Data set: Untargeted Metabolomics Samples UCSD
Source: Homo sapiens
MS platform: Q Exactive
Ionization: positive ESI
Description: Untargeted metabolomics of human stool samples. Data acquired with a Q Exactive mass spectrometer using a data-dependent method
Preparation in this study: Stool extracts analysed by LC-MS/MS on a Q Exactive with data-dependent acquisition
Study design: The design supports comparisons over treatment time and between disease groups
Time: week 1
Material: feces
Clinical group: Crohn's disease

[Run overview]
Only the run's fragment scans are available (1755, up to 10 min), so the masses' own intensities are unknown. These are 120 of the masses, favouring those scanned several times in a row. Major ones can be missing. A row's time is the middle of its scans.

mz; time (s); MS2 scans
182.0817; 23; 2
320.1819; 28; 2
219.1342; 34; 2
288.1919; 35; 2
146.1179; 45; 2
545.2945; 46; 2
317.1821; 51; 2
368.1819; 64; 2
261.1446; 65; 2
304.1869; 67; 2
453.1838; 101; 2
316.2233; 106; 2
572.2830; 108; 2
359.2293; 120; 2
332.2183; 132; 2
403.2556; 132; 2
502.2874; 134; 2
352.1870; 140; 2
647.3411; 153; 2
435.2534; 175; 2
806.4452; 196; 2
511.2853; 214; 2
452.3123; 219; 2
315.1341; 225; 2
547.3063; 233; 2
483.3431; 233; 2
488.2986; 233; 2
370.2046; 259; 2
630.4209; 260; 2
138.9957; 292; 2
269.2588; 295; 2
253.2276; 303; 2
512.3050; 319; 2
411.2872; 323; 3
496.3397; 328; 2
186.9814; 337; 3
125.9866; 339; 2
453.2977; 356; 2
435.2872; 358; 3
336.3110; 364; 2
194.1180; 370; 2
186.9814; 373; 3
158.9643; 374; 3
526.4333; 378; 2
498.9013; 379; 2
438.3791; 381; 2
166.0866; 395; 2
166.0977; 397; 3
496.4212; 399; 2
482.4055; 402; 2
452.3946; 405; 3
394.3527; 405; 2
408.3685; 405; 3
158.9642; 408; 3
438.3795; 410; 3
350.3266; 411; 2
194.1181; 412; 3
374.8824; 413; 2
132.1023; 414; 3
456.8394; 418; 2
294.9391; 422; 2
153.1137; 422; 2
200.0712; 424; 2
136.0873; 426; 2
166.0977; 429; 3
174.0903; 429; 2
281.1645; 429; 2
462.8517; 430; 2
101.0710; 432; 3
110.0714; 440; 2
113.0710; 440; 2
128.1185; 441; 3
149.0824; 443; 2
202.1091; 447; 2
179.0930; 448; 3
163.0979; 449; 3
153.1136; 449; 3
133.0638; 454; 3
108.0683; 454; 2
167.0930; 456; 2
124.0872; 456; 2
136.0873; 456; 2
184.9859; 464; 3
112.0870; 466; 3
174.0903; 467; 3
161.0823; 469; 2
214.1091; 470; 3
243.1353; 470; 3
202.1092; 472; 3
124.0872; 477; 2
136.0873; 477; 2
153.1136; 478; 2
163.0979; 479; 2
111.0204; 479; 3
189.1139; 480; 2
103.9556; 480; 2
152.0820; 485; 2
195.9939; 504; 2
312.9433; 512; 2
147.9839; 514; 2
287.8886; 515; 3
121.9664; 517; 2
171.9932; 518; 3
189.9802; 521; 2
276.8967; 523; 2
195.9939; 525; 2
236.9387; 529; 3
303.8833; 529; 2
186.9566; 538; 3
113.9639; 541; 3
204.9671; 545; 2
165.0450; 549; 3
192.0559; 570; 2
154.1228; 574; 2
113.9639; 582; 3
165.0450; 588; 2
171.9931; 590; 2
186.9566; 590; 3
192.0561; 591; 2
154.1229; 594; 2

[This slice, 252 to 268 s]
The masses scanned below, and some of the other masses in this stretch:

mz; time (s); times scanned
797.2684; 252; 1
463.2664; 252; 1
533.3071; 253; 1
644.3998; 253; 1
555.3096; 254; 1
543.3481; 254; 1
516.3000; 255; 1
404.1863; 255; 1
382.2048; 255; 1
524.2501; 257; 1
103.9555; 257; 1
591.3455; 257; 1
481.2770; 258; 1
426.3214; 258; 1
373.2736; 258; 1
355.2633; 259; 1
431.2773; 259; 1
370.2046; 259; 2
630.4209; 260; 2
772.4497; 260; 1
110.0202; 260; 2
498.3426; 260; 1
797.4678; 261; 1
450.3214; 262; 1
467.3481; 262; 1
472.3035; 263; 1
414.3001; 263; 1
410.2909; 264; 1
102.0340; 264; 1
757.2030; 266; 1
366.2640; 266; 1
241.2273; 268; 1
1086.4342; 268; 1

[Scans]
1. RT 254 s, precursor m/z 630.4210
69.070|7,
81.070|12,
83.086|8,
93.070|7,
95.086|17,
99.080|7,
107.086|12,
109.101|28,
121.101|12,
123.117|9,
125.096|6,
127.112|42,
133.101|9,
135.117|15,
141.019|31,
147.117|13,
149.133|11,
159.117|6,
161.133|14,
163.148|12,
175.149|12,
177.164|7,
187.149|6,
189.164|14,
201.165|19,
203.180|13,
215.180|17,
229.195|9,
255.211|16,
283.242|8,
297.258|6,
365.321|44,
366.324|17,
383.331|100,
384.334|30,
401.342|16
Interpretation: Ion C33H60NO10+, likely [M+NH4]+ of C33H56O10; structure open. Estimated probability 0.95. Likely class: Steroids and steroid derivatives.
Peak formulas, by exact mass: m/z 69.070 C5H9+ | m/z 81.070 C6H9+ | m/z 83.086 C6H11+ | m/z 93.070 C7H9+ | m/z 95.086 C7H11+ | m/z 99.080 C6H11O+ | m/z 107.086 C8H11+ | m/z 109.101 C8H13+ | m/z 121.101 C9H13+ | m/z 123.117 C9H15+ | m/z 125.096 C8H13O+ | m/z 127.112 C8H15O+ | m/z 133.101 C10H13+ | m/z 135.117 C10H15+ | m/z 141.019 C6H5O4+ | m/z 147.117 C11H15+ | m/z 149.133 C11H17+ | m/z 159.117 C12H15+ | m/z 161.133 C12H17+ | m/z 163.148 C12H19+ | m/z 175.149 C13H19+ | m/z 177.164 C13H21+ | m/z 187.149 C14H19+ | m/z 189.164 C14H21+ | m/z 201.165 C15H21+ | m/z 203.180 C15H23+ | m/z 215.180 C16H23+ | m/z 229.195 C17H25+ | m/z 255.211 C19H27+ | m/z 283.242 C21H31+ | m/z 297.258 C22H33+ | m/z 401.342 C27H45O2+

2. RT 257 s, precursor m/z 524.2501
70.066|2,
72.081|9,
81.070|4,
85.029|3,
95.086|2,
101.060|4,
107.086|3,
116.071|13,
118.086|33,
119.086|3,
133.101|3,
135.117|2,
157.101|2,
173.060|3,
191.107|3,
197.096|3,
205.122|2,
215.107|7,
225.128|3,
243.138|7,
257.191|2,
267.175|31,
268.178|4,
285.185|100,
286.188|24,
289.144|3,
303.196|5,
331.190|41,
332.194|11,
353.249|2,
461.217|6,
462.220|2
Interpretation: Tentative composition C26H38NO10+. Estimated probability 0.89.
Peak formulas, by exact mass: m/z 101.060 C5H9O2+ | m/z 215.107 C14H15O2+ | m/z 243.138 C16H19O2+ | m/z 267.175 C19H23O+ | m/z 285.185 C19H25O2+ | m/z 303.196 C19H27O3+ | m/z 331.190 C20H27O4+ | m/z 461.217 C25H33O8+

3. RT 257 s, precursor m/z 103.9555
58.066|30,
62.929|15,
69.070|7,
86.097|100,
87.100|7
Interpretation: Unknown.

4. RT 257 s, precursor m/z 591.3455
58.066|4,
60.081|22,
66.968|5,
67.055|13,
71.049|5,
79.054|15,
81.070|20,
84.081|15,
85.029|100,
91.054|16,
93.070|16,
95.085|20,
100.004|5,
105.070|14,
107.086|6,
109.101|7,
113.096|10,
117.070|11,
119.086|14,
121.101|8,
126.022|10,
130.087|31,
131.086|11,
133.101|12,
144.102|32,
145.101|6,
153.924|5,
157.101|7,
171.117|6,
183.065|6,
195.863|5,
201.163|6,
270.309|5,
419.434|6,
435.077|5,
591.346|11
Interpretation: Fragments with one fitting formula: 171.117 C13H15+, 157.101 C12H13+, 145.101 C11H13+, 144.102 C7H14NO2+, 133.101 C10H13+, 131.086 C10H11+, 130.087 C6H12NO2+, 121.101 C9H13+, 119.086 C9H11+, 117.070 C9H9+, 113.096 C7H13O+, 109.101 C8H13+, 107.086 C8H11+, 105.070 C8H9+, 100.004 C3H2NO3+, 95.085 C7H11+, 93.070 C7H9+, 91.054 C7H7+, 85.029 C4H5O2+, 84.081 C5H10N+, 81.070 C6H9+, 79.054 C6H7+, 71.049 C4H7O+, 67.055 C5H7+, 60.081 C3H10N+.

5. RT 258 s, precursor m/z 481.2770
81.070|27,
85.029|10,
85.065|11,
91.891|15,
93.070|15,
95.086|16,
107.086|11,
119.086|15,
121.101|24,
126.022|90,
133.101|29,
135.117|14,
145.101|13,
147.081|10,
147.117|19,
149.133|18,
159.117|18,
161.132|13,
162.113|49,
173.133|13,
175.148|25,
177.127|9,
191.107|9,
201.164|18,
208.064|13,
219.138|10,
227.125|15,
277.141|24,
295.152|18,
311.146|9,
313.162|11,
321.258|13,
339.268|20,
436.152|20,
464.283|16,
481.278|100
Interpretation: Fragments with one fitting formula: 173.133 C13H17+, 162.113 C7H16NO3+, 161.132 C12H17+, 159.117 C12H15+, 149.133 C11H17+, 147.117 C11H15+, 145.101 C11H13+, 135.117 C10H15+, 133.101 C10H13+, 121.101 C9H13+, 119.086 C9H11+, 107.086 C8H11+, 95.086 C7H11+, 93.070 C7H9+, 85.065 C5H9O+, 85.029 C4H5O2+, 81.070 C6H9+.

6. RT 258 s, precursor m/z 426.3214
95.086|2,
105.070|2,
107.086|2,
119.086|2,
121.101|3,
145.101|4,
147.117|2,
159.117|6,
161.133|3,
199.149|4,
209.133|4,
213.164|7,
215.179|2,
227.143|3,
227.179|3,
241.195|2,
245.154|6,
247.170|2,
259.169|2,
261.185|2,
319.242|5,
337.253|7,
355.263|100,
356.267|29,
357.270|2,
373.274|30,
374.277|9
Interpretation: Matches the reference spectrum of cholic acid. Formula C24H40O5, ion [M+NH4]+, structure CC(CCC(=O)O)C1CCC2C3C(O)CC4CC(O)CCC4(C)C3CC(O)C12C.
Peak formulas, by exact mass: m/z 95.086 C7H11+ | m/z 105.070 C8H9+ | m/z 107.086 C8H11+ | m/z 119.086 C9H11+ | m/z 121.101 C9H13+ | m/z 145.101 C11H13+ | m/z 147.117 C11H15+ | m/z 159.117 C12H15+ | m/z 161.133 C12H17+ | m/z 199.149 C15H19+ | m/z 209.133 C16H17+ | m/z 213.164 C16H21+ | m/z 227.143 C16H19O+ | m/z 227.179 C17H23+ | m/z 337.253 C24H33O+ | m/z 355.263 C24H35O2+ | m/z 373.274 C24H37O3+

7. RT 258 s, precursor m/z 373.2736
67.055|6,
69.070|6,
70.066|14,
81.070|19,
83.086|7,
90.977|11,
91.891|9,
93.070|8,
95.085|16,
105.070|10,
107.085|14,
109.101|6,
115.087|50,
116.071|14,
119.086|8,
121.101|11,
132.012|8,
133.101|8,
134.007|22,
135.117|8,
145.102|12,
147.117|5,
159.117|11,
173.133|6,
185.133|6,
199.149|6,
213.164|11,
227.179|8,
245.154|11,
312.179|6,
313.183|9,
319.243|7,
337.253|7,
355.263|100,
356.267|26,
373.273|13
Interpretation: Elutes with scan 6, and the two masses fit one molecule, C24H40O5, as [M+NH4]+ there and [M+H-2H2O]+ here. From this scan alone: Precursor loses H2O to 355.263. Fragments with one fitting formula: 173.133 C13H17+, 159.117 C12H15+, 147.117 C11H15+, 145.102 C11H13+, 135.117 C10H15+, 133.101 C10H13+, 121.101 C9H13+, 119.086 C9H11+, 116.071 C5H10NO2+, 115.087 C5H11N2O+, 109.101 C8H13+, 107.085 C8H11+, 105.070 C8H9+, 95.085 C7H11+, 93.070 C7H9+, 83.086 C6H11+, 81.070 C6H9+, 70.066 C4H8N+, 69.070 C5H9+, 67.055 C5H7+.

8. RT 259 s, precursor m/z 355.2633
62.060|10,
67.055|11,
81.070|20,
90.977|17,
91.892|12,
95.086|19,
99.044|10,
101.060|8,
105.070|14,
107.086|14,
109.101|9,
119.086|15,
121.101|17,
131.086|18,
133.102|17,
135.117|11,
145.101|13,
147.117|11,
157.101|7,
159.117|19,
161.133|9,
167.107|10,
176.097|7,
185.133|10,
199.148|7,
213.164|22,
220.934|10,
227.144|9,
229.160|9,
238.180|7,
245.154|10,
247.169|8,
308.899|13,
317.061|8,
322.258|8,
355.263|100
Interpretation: Ion C24H35O2+, likely [M+H-2H2O]+ of C24H38O4; structure open. Estimated probability 0.85. Likely class: Steroids and steroid derivatives.
Peak formulas, by exact mass: m/z 67.055 C5H7+ | m/z 81.070 C6H9+ | m/z 95.086 C7H11+ | m/z 99.044 C5H7O2+ | m/z 101.060 C5H9O2+ | m/z 105.070 C8H9+ | m/z 107.086 C8H11+ | m/z 109.101 C8H13+ | m/z 119.086 C9H11+ | m/z 121.101 C9H13+ | m/z 131.086 C10H11+ | m/z 133.102 C10H13+ | m/z 135.117 C10H15+ | m/z 145.101 C11H13+ | m/z 147.117 C11H15+ | m/z 157.101 C12H13+ | m/z 159.117 C12H15+ | m/z 161.133 C12H17+ | m/z 167.107 C10H15O2+ | m/z 185.133 C14H17+ | m/z 199.148 C15H19+ | m/z 213.164 C16H21+ | m/z 227.144 C16H19O+ | m/z 245.154 C16H21O2+ | m/z 247.169 C16H23O2+ | m/z 355.263 precursor

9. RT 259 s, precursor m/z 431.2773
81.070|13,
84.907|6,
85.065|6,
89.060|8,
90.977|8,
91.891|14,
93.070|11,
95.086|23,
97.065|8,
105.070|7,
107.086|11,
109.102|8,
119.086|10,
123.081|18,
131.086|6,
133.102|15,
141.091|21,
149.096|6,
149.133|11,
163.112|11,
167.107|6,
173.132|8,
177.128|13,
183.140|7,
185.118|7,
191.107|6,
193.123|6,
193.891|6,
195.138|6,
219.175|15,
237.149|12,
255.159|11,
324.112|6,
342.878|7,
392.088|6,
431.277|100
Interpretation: Comes out with scan 6, and together they fit one molecule, C24H40O5, as [M+NH4]+ there and [M+Na]+ here. So this ion is probably C24H40NaO5+.
Peak formulas, by exact mass: m/z 81.070 C6H9+ | m/z 85.065 C5H9O+ | m/z 93.070 C7H9+ | m/z 95.086 C7H11+ | m/z 97.065 C6H9O+ | m/z 105.070 C8H9+ | m/z 107.086 C8H11+ | m/z 109.102 C8H13+ | m/z 119.086 C9H11+ | m/z 123.081 C8H11O+ | m/z 131.086 C10H11+ | m/z 133.102 C10H13+ | m/z 141.091 C8H13O2+ | m/z 149.096 C10H13O+ | m/z 149.133 C11H17+ | m/z 163.112 C11H15O+ | m/z 167.107 C10H15O2+ | m/z 173.132 C13H17+ | m/z 177.128 C12H17O+ | m/z 185.118 C10H17O3+ | m/z 191.107 C12H15O2+ | m/z 193.123 C12H17O2+ | m/z 195.138 C12H19O2+ | m/z 219.175 C15H23O+ | m/z 237.149 C14H21O3+ | m/z 255.159 C14H23O4+ | m/z 431.277 precursor

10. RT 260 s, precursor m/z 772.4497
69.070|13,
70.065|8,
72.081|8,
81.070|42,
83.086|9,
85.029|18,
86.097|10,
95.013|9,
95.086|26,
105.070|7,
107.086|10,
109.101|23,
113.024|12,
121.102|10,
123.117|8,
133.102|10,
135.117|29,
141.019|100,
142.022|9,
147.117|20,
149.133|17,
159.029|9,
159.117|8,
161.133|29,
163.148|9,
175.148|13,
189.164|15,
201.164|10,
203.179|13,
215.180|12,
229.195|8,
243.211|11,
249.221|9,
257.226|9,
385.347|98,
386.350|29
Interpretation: Ion C39H66NO14+, likely [M+NH4]+ of C39H62O14; structure open. Estimated probability 0.93. Likely class: Steroids and steroid derivatives.
Peak formulas, by exact mass: m/z 69.070 C5H9+ | m/z 81.070 C6H9+ | m/z 83.086 C6H11+ | m/z 85.029 C4H5O2+ | m/z 95.013 C5H3O2+ | m/z 95.086 C7H11+ | m/z 105.070 C8H9+ | m/z 107.086 C8H11+ | m/z 109.101 C8H13+ | m/z 113.024 C5H5O3+ | m/z 121.102 C9H13+ | m/z 123.117 C9H15+ | m/z 133.102 C10H13+ | m/z 135.117 C10H15+ | m/z 141.019 C6H5O4+ | m/z 147.117 C11H15+ | m/z 149.133 C11H17+ | m/z 159.029 C6H7O5+ | m/z 159.117 C12H15+ | m/z 161.133 C12H17+ | m/z 163.148 C12H19+ | m/z 175.148 C13H19+ | m/z 189.164 C14H21+ | m/z 201.164 C15H21+ | m/z 203.179 C15H23+ | m/z 215.180 C16H23+ | m/z 229.195 C17H25+ | m/z 243.211 C18H27+ | m/z 249.221 C17H29O+ | m/z 257.226 C19H29+ | m/z 385.347 C27H45O+

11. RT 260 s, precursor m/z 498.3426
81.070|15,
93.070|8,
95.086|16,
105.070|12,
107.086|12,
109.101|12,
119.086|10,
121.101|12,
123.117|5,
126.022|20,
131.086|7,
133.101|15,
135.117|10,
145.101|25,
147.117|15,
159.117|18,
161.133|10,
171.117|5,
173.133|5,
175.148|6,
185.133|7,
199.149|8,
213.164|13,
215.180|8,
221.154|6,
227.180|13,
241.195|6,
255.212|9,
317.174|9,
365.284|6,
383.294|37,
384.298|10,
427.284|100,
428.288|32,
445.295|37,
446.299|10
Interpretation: Ion C27H48NO7+, likely [M+NH4]+ of C27H44O7; structure open. Estimated probability 0.98.
Chance of each structure for C27H44O7 [M+NH4]+: CC(CCCC(C(=O)O)C(=O)O)C1CCC2C3C(O)CC4CC(O)CCC4(C)C3CC(O)C12C (in silico): 13% | not listed: 87%
Peak formulas, by exact mass: m/z 81.070 C6H9+ | m/z 93.070 C7H9+ | m/z 95.086 C7H11+ | m/z 105.070 C8H9+ | m/z 107.086 C8H11+ | m/z 109.101 C8H13+ | m/z 119.086 C9H11+ | m/z 121.101 C9H13+ | m/z 123.117 C9H15+ | m/z 131.086 C10H11+ | m/z 133.101 C10H13+ | m/z 135.117 C10H15+ | m/z 145.101 C11H13+ | m/z 147.117 C11H15+ | m/z 159.117 C12H15+ | m/z 161.133 C12H17+ | m/z 171.117 C13H15+ | m/z 173.133 C13H17+ | m/z 175.148 C13H19+ | m/z 185.133 C14H17+ | m/z 199.149 C15H19+ | m/z 213.164 C16H21+ | m/z 215.180 C16H23+ | m/z 221.154 C14H21O2+ | m/z 227.180 C17H23+ | m/z 241.195 C18H25+ | m/z 255.212 C19H27+ | m/z 365.284 C26H37O+ | m/z 383.294 C26H39O2+ | m/z 427.284 C27H39O4+ | m/z 445.295 C27H41O5+

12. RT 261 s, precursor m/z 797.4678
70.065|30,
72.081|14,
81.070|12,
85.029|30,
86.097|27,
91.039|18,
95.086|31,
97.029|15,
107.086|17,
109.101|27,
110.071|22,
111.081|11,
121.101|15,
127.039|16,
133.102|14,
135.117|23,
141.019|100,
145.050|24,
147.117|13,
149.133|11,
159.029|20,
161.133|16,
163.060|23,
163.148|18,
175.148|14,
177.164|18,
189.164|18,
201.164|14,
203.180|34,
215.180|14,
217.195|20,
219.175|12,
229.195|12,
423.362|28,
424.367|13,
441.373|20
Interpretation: Fragments with one fitting formula: 163.148 C12H19+, 163.060 C6H11O5+, 161.133 C12H17+, 159.029 C6H7O5+, 149.133 C11H17+, 147.117 C11H15+, 145.050 C6H9O4+, 141.019 C6H5O4+, 135.117 C10H15+, 133.102 C10H13+, 127.039 C6H7O3+, 121.101 C9H13+, 111.081 C7H11O+, 110.071 C5H8N3+, 109.101 C8H13+, 107.086 C8H11+, 97.029 C5H5O2+, 95.086 C7H11+, 91.039 C3H7O3+, 86.097 C5H12N+, 85.029 C4H5O2+, 81.070 C6H9+, 72.081 C4H10N+, 70.065 C4H8N+.

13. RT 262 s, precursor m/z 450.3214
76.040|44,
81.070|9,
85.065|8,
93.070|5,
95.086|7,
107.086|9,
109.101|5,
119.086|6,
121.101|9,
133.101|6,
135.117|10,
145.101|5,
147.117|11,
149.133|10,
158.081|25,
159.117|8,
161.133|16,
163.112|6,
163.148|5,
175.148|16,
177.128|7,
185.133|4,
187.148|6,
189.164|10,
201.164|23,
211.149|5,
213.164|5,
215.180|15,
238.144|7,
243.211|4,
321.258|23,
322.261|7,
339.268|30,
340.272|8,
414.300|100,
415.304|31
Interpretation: Level 2: Glycoursodeoxycholic acid | C26H43NO5 | [M+H]+ | CC(CCC(=O)NCC(=O)O)C1CCC2C3C(O)CC4CC(O)CCC4(C)C3CCC12C.
Peak formulas, by exact mass: m/z 76.040 C2H6NO2+ | m/z 81.070 C6H9+ | m/z 85.065 C5H9O+ | m/z 93.070 C7H9+ | m/z 95.086 C7H11+ | m/z 107.086 C8H11+ | m/z 109.101 C8H13+ | m/z 119.086 C9H11+ | m/z 121.101 C9H13+ | m/z 133.101 C10H13+ | m/z 135.117 C10H15+ | m/z 145.101 C11H13+ | m/z 147.117 C11H15+ | m/z 149.133 C11H17+ | m/z 158.081 C7H12NO3+ | m/z 159.117 C12H15+ | m/z 161.133 C12H17+ | m/z 163.112 C11H15O+ | m/z 163.148 C12H19+ | m/z 175.148 C13H19+ | m/z 177.128 C12H17O+ | m/z 185.133 C14H17+ | m/z 187.148 C14H19+ | m/z 189.164 C14H21+ | m/z 201.164 C15H21+ | m/z 211.149 C16H19+ | m/z 213.164 C16H21+ | m/z 215.180 C16H23+ | m/z 238.144 C13H20NO3+ | m/z 243.211 C18H27+ | m/z 321.258 C24H33+ | m/z 339.268 C24H35O+ | m/z 414.300 C26H40NO3+

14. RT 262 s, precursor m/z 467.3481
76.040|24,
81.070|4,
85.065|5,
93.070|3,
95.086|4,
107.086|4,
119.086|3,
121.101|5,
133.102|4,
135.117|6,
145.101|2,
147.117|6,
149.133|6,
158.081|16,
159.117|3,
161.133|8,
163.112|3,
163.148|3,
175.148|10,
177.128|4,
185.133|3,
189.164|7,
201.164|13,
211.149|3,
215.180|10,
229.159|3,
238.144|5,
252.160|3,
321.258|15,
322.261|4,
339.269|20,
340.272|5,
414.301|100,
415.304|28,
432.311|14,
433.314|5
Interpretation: Appears at about the same time as scan 13, and the two masses fit one molecule, C26H43NO5, as [M+H]+ there and [M+NH4]+ here. Tentative: Glycoursodeoxycholic acid (C26H43NO5, [M+NH4]+), CC(CCC(=O)NCC(=O)O)C1CCC2C3C(O)CC4CC(O)CCC4(C)C3CCC12C, or a close isomer.
Peak formulas, by exact mass: m/z 76.040 C2H6NO2+ | m/z 81.070 C6H9+ | m/z 119.086 C9H11+ | m/z 133.102 C10H13+ | m/z 145.101 C11H13+ | m/z 147.117 C11H15+ | m/z 149.133 C11H17+ | m/z 158.081 C7H12NO3+ | m/z 159.117 C12H15+ | m/z 161.133 C12H17+ | m/z 163.112 C11H15O+ | m/z 175.148 C13H19+ | m/z 177.128 C12H17O+ | m/z 189.164 C14H21+ | m/z 201.164 C15H21+ | m/z 211.149 C16H19+ | m/z 215.180 C16H23+ | m/z 321.258 C24H33+ | m/z 339.269 C24H35O+ | m/z 414.301 C26H40NO3+ | m/z 432.311 C26H42NO4+

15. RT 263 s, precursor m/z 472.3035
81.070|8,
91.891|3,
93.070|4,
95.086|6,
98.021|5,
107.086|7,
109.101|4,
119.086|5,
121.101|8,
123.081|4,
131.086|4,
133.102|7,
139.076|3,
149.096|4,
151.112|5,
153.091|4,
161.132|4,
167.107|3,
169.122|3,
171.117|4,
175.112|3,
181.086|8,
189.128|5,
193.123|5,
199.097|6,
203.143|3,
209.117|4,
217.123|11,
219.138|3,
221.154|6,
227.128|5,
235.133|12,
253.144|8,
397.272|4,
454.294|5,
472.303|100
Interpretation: Elutes with scan 13, and the two masses fit one molecule, C26H43NO5, as [M+H]+ there and [M+Na]+ here. So this ion is probably C26H43NNaO5+.
Chance of each structure for C26H43NO5 [M+Na]+: glycodeoxycholic acid, CC(CCC(=O)NCC(=O)O)C1CCC2C3CCC4CC(O)CCC4(C)C3CC(O)C12C: 7% | Glycohyodeoxycholic acid, CC(CCC(=O)NCC(=O)O)C1CCC2C3CC(O)C4CC(O)CCC4(C)C3CCC12C: 3% | not listed: 90%
Peak formulas, by exact mass: m/z 81.070 C6H9+ | m/z 93.070 C7H9+ | m/z 95.086 C7H11+ | m/z 98.021 C2H5NNaO2+ | m/z 107.086 C8H11+ | m/z 109.101 C8H13+ | m/z 119.086 C9H11+ | m/z 121.101 C9H13+ | m/z 123.081 C8H11O+ | m/z 131.086 C10H11+ | m/z 133.102 C10H13+ | m/z 139.076 C8H11O2+ | m/z 149.096 C10H13O+ | m/z 151.112 C10H15O+ | m/z 153.091 C9H13O2+ | m/z 161.132 C12H17+ | m/z 167.107 C10H15O2+ | m/z 169.122 C10H17O2+ | m/z 171.117 C13H15+ | m/z 175.112 C12H15O+ | m/z 181.086 C10H13O3+ | m/z 189.128 C13H17O+ | m/z 193.123 C12H17O2+ | m/z 199.097 C10H15O4+ | m/z 203.143 C14H19O+ | m/z 209.117 C12H17O3+ | m/z 217.123 C14H17O2+ | m/z 219.138 C14H19O2+ | m/z 221.154 C14H21O2+ | m/z 227.128 C12H19O4+ | m/z 235.133 C14H19O3+ | m/z 253.144 C14H21O4+ | m/z 397.272 C24H38NaO3+ | m/z 454.294 C26H41NNaO4+ | m/z 472.303 precursor

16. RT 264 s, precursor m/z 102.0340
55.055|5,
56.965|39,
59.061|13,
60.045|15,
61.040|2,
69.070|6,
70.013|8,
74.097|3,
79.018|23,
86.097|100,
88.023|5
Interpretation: Not annotated.

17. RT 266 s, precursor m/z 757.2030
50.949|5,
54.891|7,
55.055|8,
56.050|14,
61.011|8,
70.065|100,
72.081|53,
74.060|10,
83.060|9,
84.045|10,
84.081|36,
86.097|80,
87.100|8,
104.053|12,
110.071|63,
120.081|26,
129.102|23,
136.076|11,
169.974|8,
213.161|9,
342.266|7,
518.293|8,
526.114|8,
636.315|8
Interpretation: Fragments with one fitting formula: 136.076 C8H10NO+, 129.102 C6H13N2O+, 120.081 C8H10N+, 110.071 C5H8N3+, 86.097 C5H12N+, 84.081 C5H10N+, 84.045 C4H6NO+, 83.060 C4H7N2+, 74.060 C3H8NO+, 72.081 C4H10N+, 70.065 C4H8N+, 56.050 C3H6N+, 55.055 C4H7+.

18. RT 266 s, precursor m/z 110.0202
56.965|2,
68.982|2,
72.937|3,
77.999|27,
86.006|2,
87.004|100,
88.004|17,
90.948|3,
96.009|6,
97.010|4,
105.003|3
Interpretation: Reads as inorganic or metal-containing ion. Estimated probability 0.91.

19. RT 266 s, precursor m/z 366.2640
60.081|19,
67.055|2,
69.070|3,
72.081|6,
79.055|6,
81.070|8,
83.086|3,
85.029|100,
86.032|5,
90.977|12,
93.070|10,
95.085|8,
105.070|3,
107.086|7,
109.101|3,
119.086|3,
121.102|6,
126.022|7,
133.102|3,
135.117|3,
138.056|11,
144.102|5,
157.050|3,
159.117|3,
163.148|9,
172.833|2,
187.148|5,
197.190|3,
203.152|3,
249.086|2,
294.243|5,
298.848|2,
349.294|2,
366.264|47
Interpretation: A weak lead: CAR 14:3, C21H35NO4, [M+H]+. Estimated probability 0.66.
Peak formulas, by exact mass: m/z 60.081 C3H10N+ | m/z 72.081 C4H10N+ | m/z 79.055 C6H7+ | m/z 81.070 C6H9+ | m/z 85.029 C4H5O2+ | m/z 93.070 C7H9+ | m/z 95.085 C7H11+ | m/z 107.086 C8H11+ | m/z 121.102 C9H13+ | m/z 138.056 C7H8NO2+ | m/z 144.102 C7H14NO2+ | m/z 163.148 C12H19+ | m/z 187.148 C14H19+ | m/z 294.243 C18H32NO2+ | m/z 366.264 precursor

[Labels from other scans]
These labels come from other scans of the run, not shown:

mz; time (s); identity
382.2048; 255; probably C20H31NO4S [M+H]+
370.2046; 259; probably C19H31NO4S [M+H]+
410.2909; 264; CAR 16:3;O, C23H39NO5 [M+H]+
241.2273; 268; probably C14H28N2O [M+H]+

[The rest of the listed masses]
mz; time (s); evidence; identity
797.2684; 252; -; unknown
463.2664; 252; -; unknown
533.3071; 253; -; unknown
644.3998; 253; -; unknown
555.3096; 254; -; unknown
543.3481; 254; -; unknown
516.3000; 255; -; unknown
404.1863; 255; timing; probably [M+Na]+ of the molecule that gives 382.2048 (C20H31NO4S)
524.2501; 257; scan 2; tentatively C26H38NO10+
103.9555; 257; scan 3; unknown
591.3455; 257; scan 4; unknown
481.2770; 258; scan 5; unknown
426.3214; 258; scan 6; putatively cholic acid, C24H40O5 [M+NH4]+
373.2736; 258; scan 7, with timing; probably [M+H-2H2O]+ of the molecule that gives 426.3214 (putatively cholic acid)
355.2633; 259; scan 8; probably C24H38O4 [M+H-2H2O]+
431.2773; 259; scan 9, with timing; probably [M+Na]+ of the molecule that gives 426.3214 (putatively cholic acid)
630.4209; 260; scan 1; probably C33H56O10 [M+NH4]+
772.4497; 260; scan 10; probably C39H62O14 [M+NH4]+
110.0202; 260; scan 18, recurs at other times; probably an inorganic or metal-containing ion (perhaps background, or a peak's tail)
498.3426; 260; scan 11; probably C27H44O7 [M+NH4]+
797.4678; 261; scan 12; unknown
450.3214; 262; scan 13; putatively Glycoursodeoxycholic acid, C26H43NO5 [M+H]+
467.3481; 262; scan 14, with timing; probably [M+NH4]+ of the molecule that gives 450.3214 (putatively Glycoursodeoxycholic acid)
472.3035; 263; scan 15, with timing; probably [M+Na]+ of the molecule that gives 450.3214 (putatively Glycoursodeoxycholic acid)
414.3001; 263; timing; probably [M+H-2H2O]+ of the molecule that gives 450.3214 (putatively Glycoursodeoxycholic acid)
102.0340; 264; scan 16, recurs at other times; unknown (perhaps background, or a peak's tail)
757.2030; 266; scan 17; unknown
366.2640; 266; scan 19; tentatively CAR 14:3, C21H35NO4 [M+H]+
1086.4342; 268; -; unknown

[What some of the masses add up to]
- At 255 s, 2 masses probably come from one molecule, C20H31NO4S: 382.2048 [M+H]+ and 404.1863 [M+Na]+.
- At 258 s, 3 masses probably come from one molecule, putatively cholic acid (C24H40O5): 426.3214 [M+NH4]+, 431.2773 [M+Na]+ and 373.2736 [M+H-2H2O]+.
- At 262 s, 4 masses probably come from one molecule, putatively Glycoursodeoxycholic acid (C26H43NO5): 450.3214 [M+H]+, 472.3035 [M+Na]+, 467.3481 [M+NH4]+ and 414.3001 [M+H-2H2O]+.